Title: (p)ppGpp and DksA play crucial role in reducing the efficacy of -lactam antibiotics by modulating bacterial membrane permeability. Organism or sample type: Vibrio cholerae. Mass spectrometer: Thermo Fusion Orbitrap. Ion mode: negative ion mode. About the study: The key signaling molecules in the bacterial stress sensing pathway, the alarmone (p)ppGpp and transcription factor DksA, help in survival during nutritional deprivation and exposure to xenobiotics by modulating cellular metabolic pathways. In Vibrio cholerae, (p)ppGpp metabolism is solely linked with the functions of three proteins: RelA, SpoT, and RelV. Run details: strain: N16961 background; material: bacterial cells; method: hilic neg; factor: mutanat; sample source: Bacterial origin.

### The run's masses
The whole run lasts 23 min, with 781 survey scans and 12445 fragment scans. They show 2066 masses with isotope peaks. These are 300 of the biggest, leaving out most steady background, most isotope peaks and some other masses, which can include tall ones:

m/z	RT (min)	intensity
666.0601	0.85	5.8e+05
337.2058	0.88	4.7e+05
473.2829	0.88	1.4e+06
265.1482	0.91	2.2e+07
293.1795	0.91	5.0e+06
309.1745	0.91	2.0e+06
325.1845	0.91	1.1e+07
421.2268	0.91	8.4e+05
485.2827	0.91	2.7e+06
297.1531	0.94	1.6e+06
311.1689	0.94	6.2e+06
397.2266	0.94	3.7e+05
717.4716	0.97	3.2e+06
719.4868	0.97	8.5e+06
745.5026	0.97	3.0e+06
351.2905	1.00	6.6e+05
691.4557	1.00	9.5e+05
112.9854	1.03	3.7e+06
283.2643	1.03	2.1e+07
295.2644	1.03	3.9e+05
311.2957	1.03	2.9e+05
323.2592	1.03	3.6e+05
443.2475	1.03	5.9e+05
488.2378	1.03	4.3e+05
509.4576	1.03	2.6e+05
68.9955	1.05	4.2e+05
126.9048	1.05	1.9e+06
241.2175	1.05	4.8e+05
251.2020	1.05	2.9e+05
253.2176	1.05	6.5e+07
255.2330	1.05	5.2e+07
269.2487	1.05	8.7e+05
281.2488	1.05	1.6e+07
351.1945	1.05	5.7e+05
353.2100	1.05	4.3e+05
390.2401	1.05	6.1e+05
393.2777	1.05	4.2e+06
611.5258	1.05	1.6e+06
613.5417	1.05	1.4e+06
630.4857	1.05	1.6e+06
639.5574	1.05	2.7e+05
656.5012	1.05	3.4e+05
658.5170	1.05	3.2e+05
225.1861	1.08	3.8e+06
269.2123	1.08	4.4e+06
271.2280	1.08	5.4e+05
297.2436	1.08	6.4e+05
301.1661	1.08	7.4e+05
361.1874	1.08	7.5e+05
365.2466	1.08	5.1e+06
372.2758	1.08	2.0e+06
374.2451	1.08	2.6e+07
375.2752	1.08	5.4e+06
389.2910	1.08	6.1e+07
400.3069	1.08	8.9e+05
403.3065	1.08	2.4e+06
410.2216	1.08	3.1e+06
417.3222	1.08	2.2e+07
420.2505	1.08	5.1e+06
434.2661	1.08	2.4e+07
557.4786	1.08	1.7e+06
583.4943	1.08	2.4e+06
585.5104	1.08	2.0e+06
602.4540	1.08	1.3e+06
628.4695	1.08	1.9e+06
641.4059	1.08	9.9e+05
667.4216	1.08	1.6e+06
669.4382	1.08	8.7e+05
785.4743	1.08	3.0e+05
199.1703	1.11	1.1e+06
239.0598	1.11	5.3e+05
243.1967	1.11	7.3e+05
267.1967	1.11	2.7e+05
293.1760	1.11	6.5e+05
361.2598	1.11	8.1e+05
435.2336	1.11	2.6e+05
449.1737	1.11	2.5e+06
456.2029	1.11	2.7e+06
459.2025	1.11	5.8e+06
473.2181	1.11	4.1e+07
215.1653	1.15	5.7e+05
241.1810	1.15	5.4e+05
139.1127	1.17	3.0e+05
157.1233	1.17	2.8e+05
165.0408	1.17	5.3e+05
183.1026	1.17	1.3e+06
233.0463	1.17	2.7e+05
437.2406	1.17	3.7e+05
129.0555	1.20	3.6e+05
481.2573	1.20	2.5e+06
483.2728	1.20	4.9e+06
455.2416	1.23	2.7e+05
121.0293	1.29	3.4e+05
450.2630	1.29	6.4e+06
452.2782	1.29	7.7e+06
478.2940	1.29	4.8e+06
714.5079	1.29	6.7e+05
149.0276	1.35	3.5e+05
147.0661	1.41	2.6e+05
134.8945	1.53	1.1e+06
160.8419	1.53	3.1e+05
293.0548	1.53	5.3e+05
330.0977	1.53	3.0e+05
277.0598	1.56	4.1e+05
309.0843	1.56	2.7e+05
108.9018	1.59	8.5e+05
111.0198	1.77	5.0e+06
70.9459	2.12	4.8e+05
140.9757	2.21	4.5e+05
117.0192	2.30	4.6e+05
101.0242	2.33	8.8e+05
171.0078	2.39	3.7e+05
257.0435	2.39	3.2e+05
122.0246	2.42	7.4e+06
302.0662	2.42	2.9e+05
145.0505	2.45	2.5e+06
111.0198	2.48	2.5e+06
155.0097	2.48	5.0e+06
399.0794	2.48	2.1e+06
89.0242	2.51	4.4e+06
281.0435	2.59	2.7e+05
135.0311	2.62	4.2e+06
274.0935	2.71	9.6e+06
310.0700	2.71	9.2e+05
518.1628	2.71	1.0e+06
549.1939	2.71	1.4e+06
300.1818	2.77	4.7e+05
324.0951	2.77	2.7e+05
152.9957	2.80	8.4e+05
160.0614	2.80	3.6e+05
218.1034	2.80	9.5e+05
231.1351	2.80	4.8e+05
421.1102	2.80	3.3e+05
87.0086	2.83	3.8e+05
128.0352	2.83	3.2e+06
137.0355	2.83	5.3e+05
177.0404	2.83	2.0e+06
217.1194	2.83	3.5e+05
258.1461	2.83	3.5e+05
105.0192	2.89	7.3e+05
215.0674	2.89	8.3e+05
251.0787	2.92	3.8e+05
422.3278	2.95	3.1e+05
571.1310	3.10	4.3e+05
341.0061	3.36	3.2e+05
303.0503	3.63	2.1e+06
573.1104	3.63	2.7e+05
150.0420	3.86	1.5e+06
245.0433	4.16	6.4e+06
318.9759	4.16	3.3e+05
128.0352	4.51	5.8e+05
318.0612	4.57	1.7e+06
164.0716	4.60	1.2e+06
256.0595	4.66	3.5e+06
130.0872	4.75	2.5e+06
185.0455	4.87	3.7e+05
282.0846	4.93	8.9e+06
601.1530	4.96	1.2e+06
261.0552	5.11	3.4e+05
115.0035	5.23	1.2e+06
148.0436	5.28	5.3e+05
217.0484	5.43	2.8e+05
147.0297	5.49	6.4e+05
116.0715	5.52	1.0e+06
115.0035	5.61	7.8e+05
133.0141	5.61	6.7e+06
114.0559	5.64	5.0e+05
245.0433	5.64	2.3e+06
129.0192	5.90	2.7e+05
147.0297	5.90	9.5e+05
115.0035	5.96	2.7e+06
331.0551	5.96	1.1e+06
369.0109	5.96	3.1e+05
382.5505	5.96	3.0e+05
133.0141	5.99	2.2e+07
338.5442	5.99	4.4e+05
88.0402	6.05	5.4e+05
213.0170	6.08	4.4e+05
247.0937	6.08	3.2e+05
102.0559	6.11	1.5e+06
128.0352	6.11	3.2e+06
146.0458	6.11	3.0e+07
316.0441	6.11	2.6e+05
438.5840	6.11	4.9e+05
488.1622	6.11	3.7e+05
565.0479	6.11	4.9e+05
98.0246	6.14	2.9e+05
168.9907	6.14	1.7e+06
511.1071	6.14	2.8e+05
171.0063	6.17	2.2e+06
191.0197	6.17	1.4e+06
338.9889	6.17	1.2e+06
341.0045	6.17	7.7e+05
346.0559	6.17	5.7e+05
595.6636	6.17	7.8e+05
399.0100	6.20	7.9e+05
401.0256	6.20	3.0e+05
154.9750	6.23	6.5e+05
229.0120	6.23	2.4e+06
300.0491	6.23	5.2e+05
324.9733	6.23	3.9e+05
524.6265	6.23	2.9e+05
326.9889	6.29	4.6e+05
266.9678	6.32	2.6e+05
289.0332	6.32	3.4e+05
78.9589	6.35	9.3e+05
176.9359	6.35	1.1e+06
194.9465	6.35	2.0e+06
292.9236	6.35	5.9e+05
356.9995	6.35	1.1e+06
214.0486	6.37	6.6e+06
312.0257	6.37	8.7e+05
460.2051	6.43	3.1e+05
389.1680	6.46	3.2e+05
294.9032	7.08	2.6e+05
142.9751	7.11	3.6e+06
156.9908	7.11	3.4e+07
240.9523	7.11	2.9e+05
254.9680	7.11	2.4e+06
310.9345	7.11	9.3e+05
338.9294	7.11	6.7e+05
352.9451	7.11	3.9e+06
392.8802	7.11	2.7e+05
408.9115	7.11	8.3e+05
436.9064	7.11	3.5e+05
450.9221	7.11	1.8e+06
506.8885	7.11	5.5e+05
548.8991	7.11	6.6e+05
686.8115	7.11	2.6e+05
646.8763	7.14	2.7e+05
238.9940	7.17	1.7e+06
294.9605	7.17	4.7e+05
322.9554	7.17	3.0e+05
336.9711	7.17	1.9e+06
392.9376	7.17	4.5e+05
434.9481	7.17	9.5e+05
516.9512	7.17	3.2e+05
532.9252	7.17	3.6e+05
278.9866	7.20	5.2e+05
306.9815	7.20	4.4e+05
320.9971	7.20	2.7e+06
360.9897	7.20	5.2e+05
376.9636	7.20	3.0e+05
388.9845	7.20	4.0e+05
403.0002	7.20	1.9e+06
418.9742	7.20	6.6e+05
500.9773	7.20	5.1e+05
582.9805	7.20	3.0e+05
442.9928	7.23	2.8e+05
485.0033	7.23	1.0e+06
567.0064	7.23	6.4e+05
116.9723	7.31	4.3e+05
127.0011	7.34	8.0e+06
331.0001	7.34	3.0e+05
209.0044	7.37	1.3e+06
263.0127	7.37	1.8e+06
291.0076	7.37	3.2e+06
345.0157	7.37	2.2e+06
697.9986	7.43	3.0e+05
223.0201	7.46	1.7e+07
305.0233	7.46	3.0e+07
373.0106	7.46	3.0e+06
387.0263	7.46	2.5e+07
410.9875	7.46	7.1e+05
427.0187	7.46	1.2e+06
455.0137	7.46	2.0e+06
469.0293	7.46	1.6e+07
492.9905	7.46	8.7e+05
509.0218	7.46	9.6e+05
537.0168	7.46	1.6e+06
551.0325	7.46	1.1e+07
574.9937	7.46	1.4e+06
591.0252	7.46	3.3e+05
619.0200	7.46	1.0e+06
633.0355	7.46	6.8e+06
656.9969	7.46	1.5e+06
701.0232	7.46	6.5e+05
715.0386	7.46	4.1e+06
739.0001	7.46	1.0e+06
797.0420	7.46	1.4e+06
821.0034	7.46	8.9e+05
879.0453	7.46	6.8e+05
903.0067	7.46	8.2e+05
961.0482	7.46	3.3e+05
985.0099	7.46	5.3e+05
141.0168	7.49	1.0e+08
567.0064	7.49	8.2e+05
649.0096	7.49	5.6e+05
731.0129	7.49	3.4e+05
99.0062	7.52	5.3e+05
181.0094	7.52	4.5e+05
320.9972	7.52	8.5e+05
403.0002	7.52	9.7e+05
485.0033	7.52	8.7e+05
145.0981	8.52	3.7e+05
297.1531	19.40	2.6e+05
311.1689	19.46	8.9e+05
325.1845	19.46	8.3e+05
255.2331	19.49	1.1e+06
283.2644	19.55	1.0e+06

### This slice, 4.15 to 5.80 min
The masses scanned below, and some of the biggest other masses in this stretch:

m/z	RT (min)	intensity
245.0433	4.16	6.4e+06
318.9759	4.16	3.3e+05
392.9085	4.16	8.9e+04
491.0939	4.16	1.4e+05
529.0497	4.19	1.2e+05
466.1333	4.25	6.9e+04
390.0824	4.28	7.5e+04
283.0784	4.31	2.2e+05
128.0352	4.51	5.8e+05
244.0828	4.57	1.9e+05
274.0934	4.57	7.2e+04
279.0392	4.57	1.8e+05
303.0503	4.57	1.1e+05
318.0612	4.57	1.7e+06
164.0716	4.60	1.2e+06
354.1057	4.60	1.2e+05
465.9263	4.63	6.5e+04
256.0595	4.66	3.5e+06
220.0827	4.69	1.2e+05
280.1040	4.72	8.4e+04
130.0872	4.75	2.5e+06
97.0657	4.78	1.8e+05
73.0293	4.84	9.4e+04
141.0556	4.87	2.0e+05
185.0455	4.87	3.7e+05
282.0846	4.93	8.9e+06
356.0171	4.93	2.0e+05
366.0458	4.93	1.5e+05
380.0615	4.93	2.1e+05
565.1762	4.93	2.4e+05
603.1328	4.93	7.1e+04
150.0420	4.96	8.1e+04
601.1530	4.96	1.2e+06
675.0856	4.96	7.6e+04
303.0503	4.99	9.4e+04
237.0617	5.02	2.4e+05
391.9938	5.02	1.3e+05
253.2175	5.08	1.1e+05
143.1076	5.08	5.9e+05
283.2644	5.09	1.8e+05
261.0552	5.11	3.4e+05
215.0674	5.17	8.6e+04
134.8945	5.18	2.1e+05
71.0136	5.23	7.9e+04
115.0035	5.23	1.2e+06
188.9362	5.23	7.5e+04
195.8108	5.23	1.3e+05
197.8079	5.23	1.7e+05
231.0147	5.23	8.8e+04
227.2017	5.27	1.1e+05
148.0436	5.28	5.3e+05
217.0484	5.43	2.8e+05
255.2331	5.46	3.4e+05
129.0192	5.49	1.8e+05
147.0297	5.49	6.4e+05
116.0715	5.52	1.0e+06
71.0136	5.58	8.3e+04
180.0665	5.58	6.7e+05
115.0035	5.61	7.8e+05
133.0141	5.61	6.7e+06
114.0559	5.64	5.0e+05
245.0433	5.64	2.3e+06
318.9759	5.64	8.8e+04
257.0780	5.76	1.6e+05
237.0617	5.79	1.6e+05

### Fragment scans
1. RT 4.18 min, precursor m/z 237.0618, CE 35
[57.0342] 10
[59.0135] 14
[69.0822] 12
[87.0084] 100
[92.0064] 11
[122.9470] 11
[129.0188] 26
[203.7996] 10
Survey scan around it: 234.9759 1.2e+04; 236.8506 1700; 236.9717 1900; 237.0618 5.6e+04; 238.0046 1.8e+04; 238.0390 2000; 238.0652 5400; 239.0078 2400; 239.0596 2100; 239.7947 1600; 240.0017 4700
Ion C8H13O8-, likely [M-H]- of C8H14O8; structure open.
Peak formulas, by exact mass:
- m/z 129.0188 C5H5O4-
- m/z 87.0084 C3H3O3-
- m/z 59.0135 C2H3O2-
- m/z 57.0342 C3H5O-
Possible structures for C8H14O8 [M-H]- (probability):
- O=C(O)C(=O)CC(O)C(O)C(O)C(O)CO 0.52
- 3-Deoxy-manno-oct-2-ulosonic acid, O=C(O)C1(O)CC(O)C(O)C(C(O)CO)O1 0.26
- other 0.22

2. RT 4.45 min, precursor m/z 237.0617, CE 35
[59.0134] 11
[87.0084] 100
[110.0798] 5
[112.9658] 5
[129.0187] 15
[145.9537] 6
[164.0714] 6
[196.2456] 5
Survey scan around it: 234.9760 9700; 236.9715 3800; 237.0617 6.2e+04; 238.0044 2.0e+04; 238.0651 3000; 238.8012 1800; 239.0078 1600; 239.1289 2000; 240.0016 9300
Ion formula C8H13O8-; adduct and structure open.
Peak formulas, by exact mass:
- m/z 129.0187 C5H5O4-
- m/z 87.0084 C3H3O3-
- m/z 59.0134 C2H3O2-
Possible structures for C8H14O8 [M-H]- (probability):
- 3-Deoxy-manno-oct-2-ulosonic acid, O=C(O)C1(O)CC(O)C(O)C(C(O)CO)O1 0.31
- O=C(O)C(=O)CC(O)C(O)C(O)C(O)CO 0.25
- other 0.44

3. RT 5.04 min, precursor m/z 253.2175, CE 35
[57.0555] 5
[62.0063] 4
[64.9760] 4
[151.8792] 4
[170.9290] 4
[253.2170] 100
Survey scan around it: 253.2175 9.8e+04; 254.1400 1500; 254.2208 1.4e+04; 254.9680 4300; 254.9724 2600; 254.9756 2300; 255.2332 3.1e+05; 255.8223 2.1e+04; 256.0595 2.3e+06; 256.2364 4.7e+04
Ion formula probably C16H29O2-.

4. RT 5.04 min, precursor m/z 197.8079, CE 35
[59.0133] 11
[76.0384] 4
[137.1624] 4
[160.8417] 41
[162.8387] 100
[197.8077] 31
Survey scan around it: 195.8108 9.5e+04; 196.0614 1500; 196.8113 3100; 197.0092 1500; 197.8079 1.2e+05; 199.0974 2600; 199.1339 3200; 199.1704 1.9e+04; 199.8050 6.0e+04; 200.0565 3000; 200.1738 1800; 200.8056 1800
Reads as inorganic or metal-containing ion.

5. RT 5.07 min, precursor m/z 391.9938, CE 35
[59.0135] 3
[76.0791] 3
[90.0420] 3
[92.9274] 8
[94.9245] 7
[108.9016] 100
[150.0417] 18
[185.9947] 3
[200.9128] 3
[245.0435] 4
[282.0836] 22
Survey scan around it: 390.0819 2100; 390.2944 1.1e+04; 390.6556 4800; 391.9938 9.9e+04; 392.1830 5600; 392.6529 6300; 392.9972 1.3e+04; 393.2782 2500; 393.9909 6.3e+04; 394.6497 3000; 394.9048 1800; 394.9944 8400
Reads as inorganic or metal-containing ion. This scan alone may not settle the call.

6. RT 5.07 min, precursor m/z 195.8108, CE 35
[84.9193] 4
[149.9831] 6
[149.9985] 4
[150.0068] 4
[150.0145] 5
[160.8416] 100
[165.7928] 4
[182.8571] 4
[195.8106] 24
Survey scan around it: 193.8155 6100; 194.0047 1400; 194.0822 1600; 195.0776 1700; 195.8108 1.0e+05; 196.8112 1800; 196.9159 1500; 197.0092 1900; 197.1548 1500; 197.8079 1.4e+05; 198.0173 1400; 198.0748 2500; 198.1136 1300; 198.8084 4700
Reads as inorganic or metal-containing ion.

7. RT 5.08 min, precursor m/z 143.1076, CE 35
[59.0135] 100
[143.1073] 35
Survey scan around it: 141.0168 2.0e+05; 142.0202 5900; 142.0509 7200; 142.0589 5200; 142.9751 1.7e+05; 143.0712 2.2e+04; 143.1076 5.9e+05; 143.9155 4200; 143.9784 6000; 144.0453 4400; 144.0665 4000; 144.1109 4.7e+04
Ion C8H15O2-, likely [M-H]- of C8H16O2; structure open.
Peak formulas, by exact mass:
- m/z 143.1073 precursor
- m/z 59.0135 C2H3O2- (C6H12 lost)
Possible structures for C8H16O2 [M-H]- (probability):
- Hexyl acetate, CCCCCCOC(C)=O 0.25
- other 0.75

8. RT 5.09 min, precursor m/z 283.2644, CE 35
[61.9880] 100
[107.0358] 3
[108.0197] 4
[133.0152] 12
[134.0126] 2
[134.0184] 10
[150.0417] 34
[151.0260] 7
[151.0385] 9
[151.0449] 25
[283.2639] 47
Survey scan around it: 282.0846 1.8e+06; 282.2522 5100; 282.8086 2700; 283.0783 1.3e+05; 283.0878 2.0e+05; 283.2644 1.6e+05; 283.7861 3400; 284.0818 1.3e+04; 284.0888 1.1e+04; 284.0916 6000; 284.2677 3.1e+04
Ion formula C18H35O2-; adduct and structure open. Some main peaks are unassigned, so the spectrum may be mixed. The spectrum may be mixed.

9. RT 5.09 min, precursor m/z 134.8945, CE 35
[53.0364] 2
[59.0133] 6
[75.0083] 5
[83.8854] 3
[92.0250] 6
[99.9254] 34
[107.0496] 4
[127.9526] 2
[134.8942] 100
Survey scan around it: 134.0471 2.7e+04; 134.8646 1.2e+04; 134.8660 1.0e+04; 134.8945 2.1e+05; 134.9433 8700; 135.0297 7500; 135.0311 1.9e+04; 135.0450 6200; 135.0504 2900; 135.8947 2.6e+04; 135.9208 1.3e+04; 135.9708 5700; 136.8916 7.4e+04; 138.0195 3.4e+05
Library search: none. No confident formula.

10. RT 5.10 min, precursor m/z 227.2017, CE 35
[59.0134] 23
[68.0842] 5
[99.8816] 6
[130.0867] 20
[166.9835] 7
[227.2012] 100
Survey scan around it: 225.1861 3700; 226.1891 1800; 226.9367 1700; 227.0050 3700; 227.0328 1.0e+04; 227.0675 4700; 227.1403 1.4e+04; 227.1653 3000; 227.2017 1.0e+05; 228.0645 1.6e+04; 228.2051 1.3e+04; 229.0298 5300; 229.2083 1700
Ion formula C14H27O2-; adduct and structure open.

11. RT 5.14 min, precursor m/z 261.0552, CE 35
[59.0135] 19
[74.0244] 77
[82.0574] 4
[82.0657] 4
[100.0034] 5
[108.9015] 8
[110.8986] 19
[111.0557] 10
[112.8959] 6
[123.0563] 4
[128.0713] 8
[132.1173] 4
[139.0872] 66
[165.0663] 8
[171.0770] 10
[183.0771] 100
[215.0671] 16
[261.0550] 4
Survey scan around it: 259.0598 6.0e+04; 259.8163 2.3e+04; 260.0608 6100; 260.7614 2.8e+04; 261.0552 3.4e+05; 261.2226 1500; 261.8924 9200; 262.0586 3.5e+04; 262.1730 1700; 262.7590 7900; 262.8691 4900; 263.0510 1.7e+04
Ion C9H13N2O5S-, likely [M-H]- of C9H14N2O5S; structure open. Likely class: Carboxylic acids and derivatives.
Peak formulas, by exact mass:
- m/z 261.0550 precursor
- m/z 215.0671 C8H11N2O5- (CH2S lost)
- m/z 183.0771 C8H11N2O3- (CH2O2S lost)
- m/z 171.0770 C7H11N2O3- (C2H2O2S lost)
- m/z 165.0663 C8H9N2O2- (CH4O3S lost)
- m/z 139.0872 C7H11N2O-
- m/z 128.0713 C6H10NO2-
- m/z 111.0557 C5H7N2O-
- m/z 100.0034 C3H2NO3-
- m/z 74.0244 C2H4NO2-
- m/z 59.0135 C2H3O2-
Possible structures for C9H14N2O5S [M-H]- (probability):
- O=C(O)CNC(=O)C1CCSCC(C(=O)O)N1 (in silico) 0.14
- 2-(1,3-thiazolidine-4-carbonylamino)pentanedioic acid, O=C(O)CCC(NC(=O)C1CSCN1)C(=O)O 0.03
- other 0.83

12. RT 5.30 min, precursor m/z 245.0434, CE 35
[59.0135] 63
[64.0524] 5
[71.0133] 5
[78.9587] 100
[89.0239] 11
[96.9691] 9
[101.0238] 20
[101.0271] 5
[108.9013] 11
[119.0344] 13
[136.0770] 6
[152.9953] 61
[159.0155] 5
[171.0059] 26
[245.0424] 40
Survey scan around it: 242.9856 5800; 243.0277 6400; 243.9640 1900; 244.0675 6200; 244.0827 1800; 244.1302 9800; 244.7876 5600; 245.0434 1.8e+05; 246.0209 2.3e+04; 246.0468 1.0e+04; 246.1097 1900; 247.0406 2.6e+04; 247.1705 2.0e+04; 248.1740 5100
Ion formula C6H14O8P-; adduct and structure open. Likely class: Organic phosphoric acids and derivatives.
Peak formulas, by exact mass:
- m/z 245.0424 precursor
- m/z 171.0059 C3H8O6P- (C3H6O2 lost)
- m/z 152.9953 C3H6O5P- (C3H8O3 lost)
- m/z 119.0344 C4H7O4-
- m/z 101.0238 C4H5O3-
- m/z 96.9691 H2O4P-
- m/z 89.0239 C3H5O3-
- m/z 78.9587 O3P-
- m/z 71.0133 C3H3O2-
- m/z 59.0135 C2H3O2-

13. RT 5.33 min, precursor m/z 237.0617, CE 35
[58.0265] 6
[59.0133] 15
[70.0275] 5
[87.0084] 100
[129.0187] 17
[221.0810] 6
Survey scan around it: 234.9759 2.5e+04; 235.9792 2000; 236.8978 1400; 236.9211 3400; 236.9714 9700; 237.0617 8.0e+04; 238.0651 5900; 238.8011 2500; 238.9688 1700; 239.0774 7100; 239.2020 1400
Ion formula C8H13O8-; adduct and structure open.
Peak formulas, by exact mass:
- m/z 129.0187 C5H5O4-
- m/z 87.0084 C3H3O3-
- m/z 59.0133 C2H3O2-
Possible structures for C8H14O8 [M-H]- (probability):
- 3-Deoxy-manno-oct-2-ulosonic acid, O=C(O)C1(O)CC(O)C(O)C(C(O)CO)O1 0.31
- O=C(O)C(=O)CC(O)C(O)C(O)C(O)CO 0.25
- other 0.44

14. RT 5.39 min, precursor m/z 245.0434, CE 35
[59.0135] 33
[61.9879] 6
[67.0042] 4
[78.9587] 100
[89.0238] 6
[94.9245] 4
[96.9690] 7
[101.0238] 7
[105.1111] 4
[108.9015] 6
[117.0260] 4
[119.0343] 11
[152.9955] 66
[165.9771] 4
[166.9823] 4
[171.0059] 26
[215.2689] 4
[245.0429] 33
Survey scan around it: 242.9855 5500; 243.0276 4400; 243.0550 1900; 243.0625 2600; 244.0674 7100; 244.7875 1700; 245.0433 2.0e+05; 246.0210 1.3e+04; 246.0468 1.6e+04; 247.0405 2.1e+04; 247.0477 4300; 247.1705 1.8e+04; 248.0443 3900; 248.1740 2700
Ion formula C6H14O8P-; adduct and structure open. Likely class: Organic phosphoric acids and derivatives.
Peak formulas, by exact mass:
- m/z 245.0429 precursor
- m/z 171.0059 C3H8O6P- (C3H6O2 lost)
- m/z 152.9955 C3H6O5P- (C3H8O3 lost)
- m/z 119.0343 C4H7O4-
- m/z 101.0238 C4H5O3-
- m/z 96.9690 H2O4P-
- m/z 89.0238 C3H5O3-
- m/z 78.9587 O3P-
- m/z 59.0135 C2H3O2-

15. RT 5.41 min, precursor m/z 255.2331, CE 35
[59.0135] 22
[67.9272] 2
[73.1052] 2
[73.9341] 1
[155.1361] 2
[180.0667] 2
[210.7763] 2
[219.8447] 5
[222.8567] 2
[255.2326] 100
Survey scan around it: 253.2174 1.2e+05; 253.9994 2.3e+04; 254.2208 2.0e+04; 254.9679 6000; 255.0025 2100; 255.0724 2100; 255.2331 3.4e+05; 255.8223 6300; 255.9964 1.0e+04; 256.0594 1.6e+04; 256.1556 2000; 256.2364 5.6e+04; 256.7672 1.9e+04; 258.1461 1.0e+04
Ion formula C16H31O2-; adduct and structure open.
Peak formulas, by exact mass:
- m/z 255.2326 precursor
- m/z 59.0135 C2H3O2-

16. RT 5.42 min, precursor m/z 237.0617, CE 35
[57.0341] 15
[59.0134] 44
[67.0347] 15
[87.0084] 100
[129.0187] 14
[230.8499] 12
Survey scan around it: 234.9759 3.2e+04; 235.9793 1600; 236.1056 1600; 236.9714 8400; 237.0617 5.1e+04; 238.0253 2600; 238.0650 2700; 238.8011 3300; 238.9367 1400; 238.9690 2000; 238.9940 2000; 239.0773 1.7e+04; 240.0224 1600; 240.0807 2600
Ion C8H13O8-, likely [M-H]- of C8H14O8; structure open.
Peak formulas, by exact mass:
- m/z 129.0187 C5H5O4-
- m/z 87.0084 C3H3O3-
- m/z 59.0134 C2H3O2-
- m/z 57.0341 C3H5O-
Possible structures for C8H14O8 [M-H]- (probability):
- O=C(O)C(=O)CC(O)C(O)C(O)C(O)CO 0.52
- 3-Deoxy-manno-oct-2-ulosonic acid, O=C(O)C1(O)CC(O)C(O)C(C(O)CO)O1 0.26
- other 0.22

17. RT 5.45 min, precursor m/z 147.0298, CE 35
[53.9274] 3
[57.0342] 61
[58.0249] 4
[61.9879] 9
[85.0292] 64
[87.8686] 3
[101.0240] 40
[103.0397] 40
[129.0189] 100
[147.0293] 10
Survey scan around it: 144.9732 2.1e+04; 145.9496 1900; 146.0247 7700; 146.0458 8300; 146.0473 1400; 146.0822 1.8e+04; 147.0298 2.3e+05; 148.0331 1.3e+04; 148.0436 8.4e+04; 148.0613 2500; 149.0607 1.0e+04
[M-H]- of 2-Hydroxyglutaric acid (C5H8O5); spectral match. O=C(O)CCC(O)C(=O)O Ambiguous: 3-Hydroxyglutaric acid (O=C(O)CC(O)CC(=O)O) fits too. (Organic acids and derivatives / Hydroxy acids and derivatives).
Peak formulas, by exact mass:
- m/z 147.0293 precursor
- m/z 129.0189 C5H5O4- (H2O lost)
- m/z 103.0397 C4H7O3- (CO2 lost)
- m/z 101.0240 C4H5O3- (CH2O2 lost)
- m/z 85.0292 C4H5O2- (CH2O3 lost)
- m/z 57.0342 C3H5O- (C2H2O4 lost)

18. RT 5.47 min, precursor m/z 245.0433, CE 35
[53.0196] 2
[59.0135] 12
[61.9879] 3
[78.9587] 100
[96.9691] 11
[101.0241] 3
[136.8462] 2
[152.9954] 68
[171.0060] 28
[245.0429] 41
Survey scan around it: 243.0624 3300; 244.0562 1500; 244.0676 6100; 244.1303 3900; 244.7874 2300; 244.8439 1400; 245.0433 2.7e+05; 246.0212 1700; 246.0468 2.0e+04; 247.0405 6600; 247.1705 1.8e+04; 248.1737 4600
Ion formula C6H14O8P-; adduct and structure open.
Peak formulas, by exact mass:
- m/z 245.0429 precursor
- m/z 171.0060 C3H8O6P- (C3H6O2 lost)
- m/z 152.9954 C3H6O5P- (C3H8O3 lost)
- m/z 96.9691 H2O4P-
- m/z 78.9587 O3P-
- m/z 59.0135 C2H3O2-

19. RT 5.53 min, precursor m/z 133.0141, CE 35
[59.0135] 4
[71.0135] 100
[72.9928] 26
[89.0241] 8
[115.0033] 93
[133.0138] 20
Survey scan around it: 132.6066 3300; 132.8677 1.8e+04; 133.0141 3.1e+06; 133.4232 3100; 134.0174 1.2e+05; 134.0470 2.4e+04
Ion formula C4H5O5-; adduct and structure open. Likely class: Hydroxy acids and derivatives.
Peak formulas, by exact mass:
- m/z 133.0138 precursor
- m/z 115.0033 C4H3O4- (H2O lost)
- m/z 89.0241 C3H5O3- (CO2 lost)
- m/z 72.9928 C2HO3- (C2H4O2 lost)
- m/z 71.0135 C3H3O2- (CH2O3 lost)
- m/z 59.0135 C2H3O2- (C2H2O3 lost)

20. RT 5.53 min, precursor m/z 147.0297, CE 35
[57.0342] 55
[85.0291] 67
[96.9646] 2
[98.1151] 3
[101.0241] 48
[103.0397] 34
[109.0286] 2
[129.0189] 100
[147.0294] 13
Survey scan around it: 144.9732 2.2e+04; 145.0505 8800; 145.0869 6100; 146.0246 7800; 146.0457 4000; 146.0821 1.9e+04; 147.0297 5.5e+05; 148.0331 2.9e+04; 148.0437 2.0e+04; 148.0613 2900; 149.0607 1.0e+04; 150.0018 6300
[M-H]- of 2-Hydroxyglutaric acid (C5H8O5); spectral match. OC(=O)C(O)CCC(=O)O The isomer 3-Hydroxyglutaric acid (O=C(O)CC(O)CC(=O)O) fits about as well. Class: Organic acids and derivatives / Hydroxy acids and derivatives.
Peak formulas, by exact mass:
- m/z 147.0294 precursor
- m/z 129.0189 C5H5O4- (H2O lost)
- m/z 103.0397 C4H7O3- (CO2 lost)
- m/z 101.0241 C4H5O3- (CH2O2 lost)
- m/z 85.0291 C4H5O2- (CH2O3 lost)
- m/z 57.0342 C3H5O- (C2H2O4 lost)

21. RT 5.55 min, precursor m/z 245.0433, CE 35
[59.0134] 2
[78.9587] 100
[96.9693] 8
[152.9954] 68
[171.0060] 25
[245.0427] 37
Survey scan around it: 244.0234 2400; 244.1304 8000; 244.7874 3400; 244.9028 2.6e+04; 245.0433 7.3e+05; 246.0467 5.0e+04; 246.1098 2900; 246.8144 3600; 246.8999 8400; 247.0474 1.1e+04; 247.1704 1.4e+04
Ion formula C6H14O8P-; adduct and structure open.
Peak formulas, by exact mass:
- m/z 245.0427 precursor
- m/z 171.0060 C3H8O6P- (C3H6O2 lost)
- m/z 152.9954 C3H6O5P- (C3H8O3 lost)
- m/z 96.9693 H2O4P-
- m/z 78.9587 O3P-

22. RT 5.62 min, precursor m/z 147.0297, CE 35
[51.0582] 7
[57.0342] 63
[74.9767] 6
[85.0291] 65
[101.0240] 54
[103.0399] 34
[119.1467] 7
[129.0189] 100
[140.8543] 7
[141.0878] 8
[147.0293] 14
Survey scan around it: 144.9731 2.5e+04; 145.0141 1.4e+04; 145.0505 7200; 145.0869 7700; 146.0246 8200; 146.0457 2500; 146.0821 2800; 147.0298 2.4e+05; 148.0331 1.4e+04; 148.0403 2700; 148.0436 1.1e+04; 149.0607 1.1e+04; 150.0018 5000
2-Hydroxyglutaric acid, C5H8O5, [M-H]-, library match (level 2). SMILES O=C(O)CCC(O)C(=O)O Ambiguous: 3-Hydroxyglutaric acid (O=C(O)CC(O)CC(=O)O) fits too. Class: Hydroxy acids and derivatives.
Peak formulas, by exact mass:
- m/z 147.0293 precursor
- m/z 129.0189 C5H5O4- (H2O lost)
- m/z 103.0399 C4H7O3- (CO2 lost)
- m/z 101.0240 C4H5O3- (CH2O2 lost)
- m/z 85.0291 C4H5O2- (CH2O3 lost)
- m/z 57.0342 C3H5O- (C2H2O4 lost)

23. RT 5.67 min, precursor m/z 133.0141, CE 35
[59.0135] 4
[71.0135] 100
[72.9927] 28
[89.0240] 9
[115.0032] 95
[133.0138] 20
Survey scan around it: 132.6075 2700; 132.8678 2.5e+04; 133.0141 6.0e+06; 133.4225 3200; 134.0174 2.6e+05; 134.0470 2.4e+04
Ion formula C4H5O5-; adduct and structure open. Likely class: Hydroxy acids and derivatives.
Peak formulas, by exact mass:
- m/z 133.0138 precursor
- m/z 115.0032 C4H3O4- (H2O lost)
- m/z 89.0240 C3H5O3- (CO2 lost)
- m/z 72.9927 C2HO3- (C2H4O2 lost)
- m/z 71.0135 C3H3O2- (CH2O3 lost)

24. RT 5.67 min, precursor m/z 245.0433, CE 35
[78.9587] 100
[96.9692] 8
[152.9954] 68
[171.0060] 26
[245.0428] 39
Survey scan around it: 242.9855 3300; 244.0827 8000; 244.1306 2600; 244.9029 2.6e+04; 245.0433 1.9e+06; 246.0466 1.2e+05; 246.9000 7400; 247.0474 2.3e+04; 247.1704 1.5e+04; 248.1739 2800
Ion formula C6H14O8P-; adduct and structure open.
Peak formulas, by exact mass:
- m/z 245.0428 precursor
- m/z 171.0060 C3H8O6P- (C3H6O2 lost)
- m/z 152.9954 C3H6O5P- (C3H8O3 lost)
- m/z 96.9692 H2O4P-
- m/z 78.9587 O3P-

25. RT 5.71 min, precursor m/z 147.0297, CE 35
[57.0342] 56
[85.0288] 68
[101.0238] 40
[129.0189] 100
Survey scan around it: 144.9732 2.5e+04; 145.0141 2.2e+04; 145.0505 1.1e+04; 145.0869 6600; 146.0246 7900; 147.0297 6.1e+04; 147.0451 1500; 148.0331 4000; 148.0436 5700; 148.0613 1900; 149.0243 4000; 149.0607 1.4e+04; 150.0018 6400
Ion formula C5H7O5-; adduct and structure open.
Peak formulas, by exact mass:
- m/z 129.0189 C5H5O4- (H2O lost)
- m/z 101.0238 C4H5O3- (CH2O2 lost)
- m/z 85.0288 C4H5O2- (CH2O3 lost)
- m/z 57.0342 C3H5O- (C2H2O4 lost)

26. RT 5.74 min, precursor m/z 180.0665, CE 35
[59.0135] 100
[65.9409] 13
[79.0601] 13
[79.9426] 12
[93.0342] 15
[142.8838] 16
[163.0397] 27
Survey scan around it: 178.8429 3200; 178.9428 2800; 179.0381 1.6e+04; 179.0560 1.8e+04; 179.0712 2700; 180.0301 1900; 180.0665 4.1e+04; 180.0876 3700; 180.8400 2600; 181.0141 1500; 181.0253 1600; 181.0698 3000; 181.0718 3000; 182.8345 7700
Ion C9H10NO3-, likely [M-H]- of C9H11NO3; structure open.
Peak formulas, by exact mass:
- m/z 163.0397 C9H7O3- (NH3 lost)
- m/z 93.0342 C6H5O- (C3H5NO2 lost)
- m/z 59.0135 C2H3O2-
Possible structures for C9H11NO3 [M-H]- (probability):
- Tyrosine, NC(Cc1ccc(O)cc1)C(=O)O 0.21
- 3-Amino-3-(4-hydroxyphenyl)propionic acid, NC(CC(=O)O)c1ccc(O)cc1 0.13
- other 0.66

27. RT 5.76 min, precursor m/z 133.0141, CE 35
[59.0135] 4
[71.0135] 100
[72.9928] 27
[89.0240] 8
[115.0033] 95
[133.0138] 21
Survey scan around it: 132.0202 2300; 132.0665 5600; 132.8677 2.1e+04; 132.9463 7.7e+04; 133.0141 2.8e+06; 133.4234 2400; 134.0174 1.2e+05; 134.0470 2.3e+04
Ion formula C4H5O5-; adduct and structure open. Likely class: Hydroxy acids and derivatives.
Peak formulas, by exact mass:
- m/z 133.0138 precursor
- m/z 115.0033 C4H3O4- (H2O lost)
- m/z 89.0240 C3H5O3- (CO2 lost)
- m/z 72.9928 C2HO3- (C2H4O2 lost)
- m/z 71.0135 C3H3O2- (CH2O3 lost)
- m/z 59.0135 C2H3O2- (C2H2O3 lost)

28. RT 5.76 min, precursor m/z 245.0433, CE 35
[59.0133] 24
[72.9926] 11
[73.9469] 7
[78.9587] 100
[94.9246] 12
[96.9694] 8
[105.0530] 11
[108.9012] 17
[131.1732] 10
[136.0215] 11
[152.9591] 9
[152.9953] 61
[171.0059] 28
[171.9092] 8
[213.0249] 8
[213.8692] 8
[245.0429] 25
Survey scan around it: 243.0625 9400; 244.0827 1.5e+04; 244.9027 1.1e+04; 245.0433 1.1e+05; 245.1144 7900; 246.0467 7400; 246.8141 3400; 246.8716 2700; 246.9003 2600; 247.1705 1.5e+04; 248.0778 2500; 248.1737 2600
Ion formula C6H14O8P-; adduct and structure open.
Peak formulas, by exact mass:
- m/z 245.0429 precursor
- m/z 171.0059 C3H8O6P- (C3H6O2 lost)
- m/z 152.9953 C3H6O5P- (C3H8O3 lost)
- m/z 96.9694 H2O4P-
- m/z 78.9587 O3P-
- m/z 72.9926 C2HO3-
- m/z 59.0133 C2H3O2-

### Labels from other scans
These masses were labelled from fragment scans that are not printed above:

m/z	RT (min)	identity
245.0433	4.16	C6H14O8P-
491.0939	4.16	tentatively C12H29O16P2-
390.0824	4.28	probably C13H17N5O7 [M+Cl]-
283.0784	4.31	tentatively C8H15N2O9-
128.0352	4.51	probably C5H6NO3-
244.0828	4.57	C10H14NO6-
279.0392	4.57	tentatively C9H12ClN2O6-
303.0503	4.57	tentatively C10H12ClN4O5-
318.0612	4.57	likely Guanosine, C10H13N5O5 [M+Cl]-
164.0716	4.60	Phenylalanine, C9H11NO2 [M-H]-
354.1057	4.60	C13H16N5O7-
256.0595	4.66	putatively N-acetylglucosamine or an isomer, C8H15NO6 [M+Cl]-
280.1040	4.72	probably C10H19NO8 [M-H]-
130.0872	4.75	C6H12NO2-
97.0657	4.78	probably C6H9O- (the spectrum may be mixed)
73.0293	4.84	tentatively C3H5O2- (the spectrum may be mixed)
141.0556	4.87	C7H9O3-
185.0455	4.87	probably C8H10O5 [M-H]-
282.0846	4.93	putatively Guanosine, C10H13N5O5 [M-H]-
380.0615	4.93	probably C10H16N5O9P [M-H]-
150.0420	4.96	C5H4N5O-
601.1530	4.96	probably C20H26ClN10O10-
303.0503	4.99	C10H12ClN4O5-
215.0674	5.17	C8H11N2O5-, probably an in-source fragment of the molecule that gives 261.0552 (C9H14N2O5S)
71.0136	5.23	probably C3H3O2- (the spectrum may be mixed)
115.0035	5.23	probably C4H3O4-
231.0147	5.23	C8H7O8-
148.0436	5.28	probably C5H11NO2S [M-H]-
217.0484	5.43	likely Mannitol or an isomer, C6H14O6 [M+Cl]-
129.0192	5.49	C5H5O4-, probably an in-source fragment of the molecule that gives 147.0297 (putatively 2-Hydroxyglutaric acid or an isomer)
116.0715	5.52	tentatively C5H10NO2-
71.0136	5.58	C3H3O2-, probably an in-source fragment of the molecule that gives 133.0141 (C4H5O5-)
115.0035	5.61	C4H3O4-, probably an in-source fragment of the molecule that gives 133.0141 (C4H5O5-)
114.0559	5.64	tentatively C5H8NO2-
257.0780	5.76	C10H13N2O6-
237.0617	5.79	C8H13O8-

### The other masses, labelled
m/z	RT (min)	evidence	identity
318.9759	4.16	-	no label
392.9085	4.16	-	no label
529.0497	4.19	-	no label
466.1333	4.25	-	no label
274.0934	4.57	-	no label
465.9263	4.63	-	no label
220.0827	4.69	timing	probably [M-H]- of the molecule that gives 256.0595 (putatively N-acetylglucosamine or an isomer)
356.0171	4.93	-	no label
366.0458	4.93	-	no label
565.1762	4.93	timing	probably [2M-H]- of the molecule that gives 282.0846 (putatively Guanosine)
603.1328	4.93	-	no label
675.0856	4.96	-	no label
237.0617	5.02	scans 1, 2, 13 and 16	probably C8H14O8 [M-H]-
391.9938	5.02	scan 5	probably an inorganic or metal-containing ion
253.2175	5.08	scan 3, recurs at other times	tentatively C16H29O2- (perhaps background, or a peak's tail)
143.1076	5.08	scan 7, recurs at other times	probably C8H16O2 [M-H]- (perhaps background, or a peak's tail)
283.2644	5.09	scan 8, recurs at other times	probably C18H35O2- (the spectrum may be mixed) (perhaps background, or a peak's tail)
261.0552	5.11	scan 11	probably C9H14N2O5S [M-H]-
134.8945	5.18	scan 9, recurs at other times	no label (perhaps background, or a peak's tail)
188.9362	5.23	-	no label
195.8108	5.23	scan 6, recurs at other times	probably an inorganic or metal-containing ion (perhaps background, or a peak's tail)
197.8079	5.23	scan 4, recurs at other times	probably an inorganic or metal-containing ion (perhaps background, or a peak's tail)
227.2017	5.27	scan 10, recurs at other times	probably C14H27O2- (perhaps background, or a peak's tail)
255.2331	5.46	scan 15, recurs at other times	C16H31O2- (perhaps background, or a peak's tail)
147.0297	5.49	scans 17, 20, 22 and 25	putatively 2-Hydroxyglutaric acid or an isomer, C5H8O5 [M-H]-
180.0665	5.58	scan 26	probably C9H11NO3 [M-H]-
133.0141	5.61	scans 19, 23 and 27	C4H5O5-
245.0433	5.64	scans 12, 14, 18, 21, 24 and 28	C6H14O8P-
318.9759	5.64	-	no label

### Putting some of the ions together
- At 4.66 min, 2 masses probably come from one molecule, putatively N-acetylglucosamine or an isomer (C8H15NO6): 256.0595 [M+Cl]- and 220.0827 [M-H]-.
- At 4.93 min, 2 masses probably come from one molecule, putatively Guanosine (C10H13N5O5): 282.0846 [M-H]- and 565.1762 [2M-H]-.
- At 5.11 min, 2 masses probably come from one molecule, C9H14N2O5S: 261.0552 [M-H]- and 215.0674 fragment.
- At 5.49 min, 2 masses probably come from one molecule, putatively 2-Hydroxyglutaric acid or an isomer (C5H8O5): 147.0297 [M-H]- and 129.0192 fragment.